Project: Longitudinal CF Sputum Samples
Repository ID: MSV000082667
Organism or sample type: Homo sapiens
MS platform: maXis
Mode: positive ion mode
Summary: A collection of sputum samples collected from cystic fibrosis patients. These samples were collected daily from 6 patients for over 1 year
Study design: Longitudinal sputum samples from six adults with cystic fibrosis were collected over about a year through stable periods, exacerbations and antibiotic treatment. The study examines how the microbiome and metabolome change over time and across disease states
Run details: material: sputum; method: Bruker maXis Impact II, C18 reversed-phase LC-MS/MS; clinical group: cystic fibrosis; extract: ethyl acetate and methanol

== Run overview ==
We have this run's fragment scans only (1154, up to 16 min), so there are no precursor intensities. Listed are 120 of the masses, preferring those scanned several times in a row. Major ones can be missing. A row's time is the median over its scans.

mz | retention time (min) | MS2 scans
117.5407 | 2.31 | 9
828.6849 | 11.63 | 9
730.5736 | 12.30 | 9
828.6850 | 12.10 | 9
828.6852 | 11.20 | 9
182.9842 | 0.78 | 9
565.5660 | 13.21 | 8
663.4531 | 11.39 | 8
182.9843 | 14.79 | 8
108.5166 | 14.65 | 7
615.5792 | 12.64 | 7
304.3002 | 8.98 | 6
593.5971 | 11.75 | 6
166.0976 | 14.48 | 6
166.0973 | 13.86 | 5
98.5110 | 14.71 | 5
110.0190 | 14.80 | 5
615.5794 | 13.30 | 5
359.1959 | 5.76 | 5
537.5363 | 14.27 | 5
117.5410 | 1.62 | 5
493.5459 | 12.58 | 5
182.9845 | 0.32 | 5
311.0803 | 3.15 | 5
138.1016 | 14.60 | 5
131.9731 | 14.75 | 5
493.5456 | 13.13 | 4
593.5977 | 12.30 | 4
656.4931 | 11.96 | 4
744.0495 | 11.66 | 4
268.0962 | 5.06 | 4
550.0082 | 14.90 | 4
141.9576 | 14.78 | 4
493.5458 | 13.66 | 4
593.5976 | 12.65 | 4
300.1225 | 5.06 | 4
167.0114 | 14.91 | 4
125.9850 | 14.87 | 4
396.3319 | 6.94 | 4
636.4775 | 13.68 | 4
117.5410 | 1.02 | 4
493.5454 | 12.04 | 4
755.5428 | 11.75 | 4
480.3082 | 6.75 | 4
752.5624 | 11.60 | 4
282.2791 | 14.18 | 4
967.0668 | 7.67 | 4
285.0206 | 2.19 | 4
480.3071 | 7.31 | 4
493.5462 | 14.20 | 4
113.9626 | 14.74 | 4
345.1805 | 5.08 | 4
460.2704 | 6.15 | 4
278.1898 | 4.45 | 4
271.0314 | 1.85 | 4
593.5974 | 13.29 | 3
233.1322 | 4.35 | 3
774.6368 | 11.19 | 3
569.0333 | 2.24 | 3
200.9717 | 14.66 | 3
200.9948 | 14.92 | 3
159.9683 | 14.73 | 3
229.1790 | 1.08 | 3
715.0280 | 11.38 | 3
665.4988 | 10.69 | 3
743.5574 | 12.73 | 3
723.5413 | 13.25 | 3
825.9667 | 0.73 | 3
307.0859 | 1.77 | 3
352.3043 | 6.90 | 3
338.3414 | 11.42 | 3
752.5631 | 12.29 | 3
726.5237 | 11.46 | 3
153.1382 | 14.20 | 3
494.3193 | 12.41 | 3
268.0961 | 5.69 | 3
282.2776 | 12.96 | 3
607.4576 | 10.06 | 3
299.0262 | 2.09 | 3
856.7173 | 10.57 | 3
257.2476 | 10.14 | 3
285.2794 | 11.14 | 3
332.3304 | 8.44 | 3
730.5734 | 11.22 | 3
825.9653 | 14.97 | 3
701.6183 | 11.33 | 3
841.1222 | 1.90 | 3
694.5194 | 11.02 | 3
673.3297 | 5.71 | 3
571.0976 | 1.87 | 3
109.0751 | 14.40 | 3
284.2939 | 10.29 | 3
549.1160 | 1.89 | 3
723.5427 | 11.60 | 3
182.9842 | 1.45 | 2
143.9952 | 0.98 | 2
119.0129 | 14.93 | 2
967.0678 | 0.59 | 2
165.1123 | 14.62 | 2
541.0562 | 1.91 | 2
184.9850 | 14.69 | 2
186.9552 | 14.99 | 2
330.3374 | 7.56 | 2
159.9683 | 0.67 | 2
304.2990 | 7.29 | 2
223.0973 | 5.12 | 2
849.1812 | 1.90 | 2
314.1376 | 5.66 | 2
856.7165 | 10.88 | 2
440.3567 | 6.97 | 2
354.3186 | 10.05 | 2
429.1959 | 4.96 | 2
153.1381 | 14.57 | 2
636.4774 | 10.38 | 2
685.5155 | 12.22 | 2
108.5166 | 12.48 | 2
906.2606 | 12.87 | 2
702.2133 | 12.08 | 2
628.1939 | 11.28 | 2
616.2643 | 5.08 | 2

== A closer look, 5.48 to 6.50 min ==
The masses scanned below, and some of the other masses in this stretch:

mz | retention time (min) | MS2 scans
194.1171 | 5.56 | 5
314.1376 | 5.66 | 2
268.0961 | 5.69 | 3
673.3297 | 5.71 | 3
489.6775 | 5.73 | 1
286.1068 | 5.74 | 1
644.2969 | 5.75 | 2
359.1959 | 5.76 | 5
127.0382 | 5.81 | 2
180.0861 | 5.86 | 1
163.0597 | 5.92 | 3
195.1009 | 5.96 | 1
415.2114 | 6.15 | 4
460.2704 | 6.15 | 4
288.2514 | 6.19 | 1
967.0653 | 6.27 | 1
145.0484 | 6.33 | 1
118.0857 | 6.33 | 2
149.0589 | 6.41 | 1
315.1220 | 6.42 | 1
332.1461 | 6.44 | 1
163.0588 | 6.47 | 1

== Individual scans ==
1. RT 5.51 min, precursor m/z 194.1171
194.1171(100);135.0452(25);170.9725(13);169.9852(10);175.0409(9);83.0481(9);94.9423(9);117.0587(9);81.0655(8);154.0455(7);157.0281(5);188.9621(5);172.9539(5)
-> Assigned product ions: 135.0452 C8H7O2+, 83.0481 C5H7O+. Ion formula probably C11H16NO2+.

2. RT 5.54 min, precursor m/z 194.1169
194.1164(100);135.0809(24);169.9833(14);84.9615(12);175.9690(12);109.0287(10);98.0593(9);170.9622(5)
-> Ion formula probably C11H16NO2+.

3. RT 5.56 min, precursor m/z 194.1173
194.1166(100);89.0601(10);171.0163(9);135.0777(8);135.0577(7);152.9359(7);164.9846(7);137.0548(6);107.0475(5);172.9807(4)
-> Ion formula probably C11H16NO2+.

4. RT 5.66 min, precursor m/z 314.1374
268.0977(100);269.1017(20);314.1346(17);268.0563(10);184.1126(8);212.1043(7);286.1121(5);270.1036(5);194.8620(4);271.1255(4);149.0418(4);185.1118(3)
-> Likely Coumarin 314, CCOC(=O)c1cc2cc3c4c(c2oc1=O)CCCN4CCC3 (C18H19NO4, [M+H]+). Class: Coumarins and derivatives. This scan alone may not settle the call.
Candidates for C18H19NO4 [M+H]+, with the chance of each:
  Coumarin 314, CCOC(=O)c1cc2cc3c4c(c2oc1=O)CCCN4CCC3: 0.83
  none of these: 0.17

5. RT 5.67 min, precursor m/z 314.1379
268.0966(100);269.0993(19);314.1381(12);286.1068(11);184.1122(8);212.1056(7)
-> Assigned ions: 286.1068 C16H16NO4+, 268.0966 C16H14NO3+, 212.1056 C14H14NO+, 184.1122 C13H14N+. [M+H]+ of C18H19NO4: Coumarin 314, CCOC(=O)c1cc2cc3c4c(c2oc1=O)CCCN4CCC3. Class: Coumarins and derivatives.
Candidates for C18H19NO4 [M+H]+, with the chance of each:
  Coumarin 314, CCOC(=O)c1cc2cc3c4c(c2oc1=O)CCCN4CCC3: 0.92
  none of these: 0.08

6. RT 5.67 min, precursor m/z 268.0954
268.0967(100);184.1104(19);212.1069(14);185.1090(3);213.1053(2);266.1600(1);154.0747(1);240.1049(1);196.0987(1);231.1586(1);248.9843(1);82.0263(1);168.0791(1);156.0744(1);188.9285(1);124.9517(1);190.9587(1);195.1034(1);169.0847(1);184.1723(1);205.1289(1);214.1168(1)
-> Ion formula probably C16H14NO3+. Another ion of the same compound would help confirm this.

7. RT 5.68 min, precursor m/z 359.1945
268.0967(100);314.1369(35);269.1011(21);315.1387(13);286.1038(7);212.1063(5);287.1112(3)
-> Neutral losses: C2H7N to 314.1369. Composition C20H27N2O4+; not identified further. Much of the strong signal is not assigned to this ion.

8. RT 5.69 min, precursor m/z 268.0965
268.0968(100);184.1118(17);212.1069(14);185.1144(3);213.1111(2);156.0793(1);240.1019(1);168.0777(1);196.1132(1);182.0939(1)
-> Assigned product ions: 212.1069 C14H14NO+, 184.1118 C13H14N+, 156.0793 C11H10N+. Composition C16H14NO3+; not identified further. Class: Coumarins and derivatives.

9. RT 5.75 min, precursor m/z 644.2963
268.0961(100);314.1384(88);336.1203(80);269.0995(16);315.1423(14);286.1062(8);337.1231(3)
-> Tentatively Coumarin 314, CCOC(=O)c1cc2cc3c4c(c2oc1=O)CCCN4CCC3 (C18H19NO4, [2M+NH4]+). Another ion of the same compound would help confirm this.

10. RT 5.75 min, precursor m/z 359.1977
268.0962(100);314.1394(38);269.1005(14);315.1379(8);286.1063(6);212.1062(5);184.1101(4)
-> Neutral losses: C2H7N to 314.1394. Assigned ions: 314.1394 C18H20NO4+, 286.1063 C16H16NO4+, 212.1062 C14H14NO+. Composition C20H27N2O4+; not identified further. Much of the strong signal is not assigned to this ion.

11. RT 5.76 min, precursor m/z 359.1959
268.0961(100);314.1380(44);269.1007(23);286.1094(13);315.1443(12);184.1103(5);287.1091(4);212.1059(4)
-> Neutral losses: C2H7N to 314.1380. Peaks explained: 314.1380 C18H20NO4+, 184.1103 C13H14N+. Composition C20H27N2O4+; not identified further. Much of the strong signal is not assigned to this ion.

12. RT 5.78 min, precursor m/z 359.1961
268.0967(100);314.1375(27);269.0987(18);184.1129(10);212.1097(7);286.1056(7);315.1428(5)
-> Neutral losses: C2H7N to 314.1375. Fragment formulas: 314.1375 C18H20NO4+, 286.1056 C16H16NO4+, 184.1129 C13H14N+. Composition C20H27N2O4+; not identified further. Much of the strong signal is not assigned to this ion.

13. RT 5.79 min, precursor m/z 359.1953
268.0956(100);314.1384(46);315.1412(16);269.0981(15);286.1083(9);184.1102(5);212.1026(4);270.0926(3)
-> Neutral losses: C2H7N to 314.1384. Composition C20H27N2O4+; not identified further. Much of the strong signal is not assigned to this ion.

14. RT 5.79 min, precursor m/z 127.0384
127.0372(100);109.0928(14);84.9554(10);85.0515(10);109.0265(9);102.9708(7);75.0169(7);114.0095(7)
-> Ion formula probably C6H7O3+. The call may need more than this one scan.

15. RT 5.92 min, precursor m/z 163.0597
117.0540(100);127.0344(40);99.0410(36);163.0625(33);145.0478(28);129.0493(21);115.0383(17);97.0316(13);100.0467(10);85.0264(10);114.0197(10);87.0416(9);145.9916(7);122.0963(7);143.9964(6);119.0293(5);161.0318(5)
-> Neutral losses: CH2O2 to 117.0540. Composition C6H11O5+; not identified further. This scan alone may not settle the call.

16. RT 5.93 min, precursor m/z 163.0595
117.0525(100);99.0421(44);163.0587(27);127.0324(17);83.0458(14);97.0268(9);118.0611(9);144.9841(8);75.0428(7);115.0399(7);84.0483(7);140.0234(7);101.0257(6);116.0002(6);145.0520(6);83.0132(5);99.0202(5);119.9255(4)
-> Composition C6H11O5+; not identified further. This scan alone may not settle the call.

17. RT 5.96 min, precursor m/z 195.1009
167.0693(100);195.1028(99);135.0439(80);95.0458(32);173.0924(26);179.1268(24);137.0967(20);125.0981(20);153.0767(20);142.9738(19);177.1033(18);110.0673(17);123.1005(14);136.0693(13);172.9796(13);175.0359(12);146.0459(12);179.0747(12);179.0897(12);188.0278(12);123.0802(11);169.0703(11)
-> Neutral losses: C2H4 to 167.0693. Ion formula probably C11H15O3+.

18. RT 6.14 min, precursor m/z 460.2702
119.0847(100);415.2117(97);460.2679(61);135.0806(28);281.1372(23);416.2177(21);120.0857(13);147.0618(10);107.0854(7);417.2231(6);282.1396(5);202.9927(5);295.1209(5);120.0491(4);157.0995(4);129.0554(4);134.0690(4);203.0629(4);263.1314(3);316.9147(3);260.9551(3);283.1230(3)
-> Neutral losses: C2H7N to 415.2117. Ion formula probably C26H38NO6+.

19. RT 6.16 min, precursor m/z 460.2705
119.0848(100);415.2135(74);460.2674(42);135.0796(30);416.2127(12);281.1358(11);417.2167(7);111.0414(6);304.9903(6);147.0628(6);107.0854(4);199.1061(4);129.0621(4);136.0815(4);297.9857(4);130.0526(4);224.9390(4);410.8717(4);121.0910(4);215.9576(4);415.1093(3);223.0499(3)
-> Neutral losses: C2H7N to 415.2135. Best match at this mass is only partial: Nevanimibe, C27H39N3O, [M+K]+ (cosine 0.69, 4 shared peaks).

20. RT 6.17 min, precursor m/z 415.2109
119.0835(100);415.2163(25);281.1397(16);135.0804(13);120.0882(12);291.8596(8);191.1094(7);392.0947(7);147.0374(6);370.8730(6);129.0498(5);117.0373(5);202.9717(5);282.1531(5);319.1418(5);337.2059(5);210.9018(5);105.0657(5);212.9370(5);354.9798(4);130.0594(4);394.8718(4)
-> Assigned product ions: 281.1397 C15H21O5+, 135.0804 C9H11O+. Ion C24H31O6+, likely [M+H]+ of C24H30O6; structure open. Much of the strong signal is not assigned to this ion.

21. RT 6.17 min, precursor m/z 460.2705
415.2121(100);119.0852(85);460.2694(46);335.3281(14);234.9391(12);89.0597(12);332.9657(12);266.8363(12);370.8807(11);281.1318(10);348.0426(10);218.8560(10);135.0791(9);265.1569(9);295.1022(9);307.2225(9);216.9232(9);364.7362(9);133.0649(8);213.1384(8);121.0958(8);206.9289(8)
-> Neutral losses: C2H7N to 415.2121. Small ions: 121.0958 C4H13N2O2+, 119.0852 C9H11+, 89.0597 C4H9O2+. Tentative formulas, best first: C27H34N5O2+, score 0.11.

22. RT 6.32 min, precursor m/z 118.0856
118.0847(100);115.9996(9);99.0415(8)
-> Ion formula probably C5H12NO2+. This scan alone may not settle the call.

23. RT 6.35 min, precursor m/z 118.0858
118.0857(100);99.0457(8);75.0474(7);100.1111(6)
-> Ion formula probably C5H12NO2+.

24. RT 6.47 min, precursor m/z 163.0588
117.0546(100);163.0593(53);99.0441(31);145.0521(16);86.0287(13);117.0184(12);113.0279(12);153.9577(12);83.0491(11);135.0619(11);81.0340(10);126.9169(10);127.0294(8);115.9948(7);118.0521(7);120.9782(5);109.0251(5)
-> Ion formula probably C6H11O5+.

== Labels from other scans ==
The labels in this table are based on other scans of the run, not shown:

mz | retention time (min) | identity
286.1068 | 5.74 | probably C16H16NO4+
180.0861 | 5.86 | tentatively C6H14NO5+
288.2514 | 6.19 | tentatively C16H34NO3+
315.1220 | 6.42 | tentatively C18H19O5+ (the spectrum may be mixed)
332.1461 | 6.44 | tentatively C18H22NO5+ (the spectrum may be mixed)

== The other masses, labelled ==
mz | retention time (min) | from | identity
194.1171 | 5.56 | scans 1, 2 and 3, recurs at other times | tentatively C11H16NO2+ (perhaps background, or a peak's tail)
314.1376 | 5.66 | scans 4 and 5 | likely Coumarin 314, C18H19NO4 [M+H]+, usually a lab contaminant
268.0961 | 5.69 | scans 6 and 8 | tentatively C16H14NO3+
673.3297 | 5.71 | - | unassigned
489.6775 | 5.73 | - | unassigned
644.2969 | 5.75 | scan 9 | tentatively Coumarin 314, C18H19NO4 [2M+NH4]+, usually a lab contaminant
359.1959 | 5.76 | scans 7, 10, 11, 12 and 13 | probably C20H27N2O4+ (the spectrum may be mixed)
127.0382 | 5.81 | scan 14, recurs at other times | tentatively C6H7O3+ (perhaps background, or a peak's tail)
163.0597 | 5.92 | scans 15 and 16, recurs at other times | probably C6H11O5+ (perhaps background, or a peak's tail)
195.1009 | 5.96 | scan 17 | tentatively C11H15O3+
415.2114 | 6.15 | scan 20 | probably C24H30O6 [M+H]+ (the spectrum may be mixed)
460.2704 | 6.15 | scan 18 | tentatively C26H38NO6+
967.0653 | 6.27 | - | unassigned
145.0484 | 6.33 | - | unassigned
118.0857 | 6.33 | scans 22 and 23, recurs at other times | tentatively C5H12NO2+ (perhaps background, or a peak's tail)
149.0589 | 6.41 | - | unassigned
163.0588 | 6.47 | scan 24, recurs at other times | tentatively C6H11O5+ (perhaps background, or a peak's tail)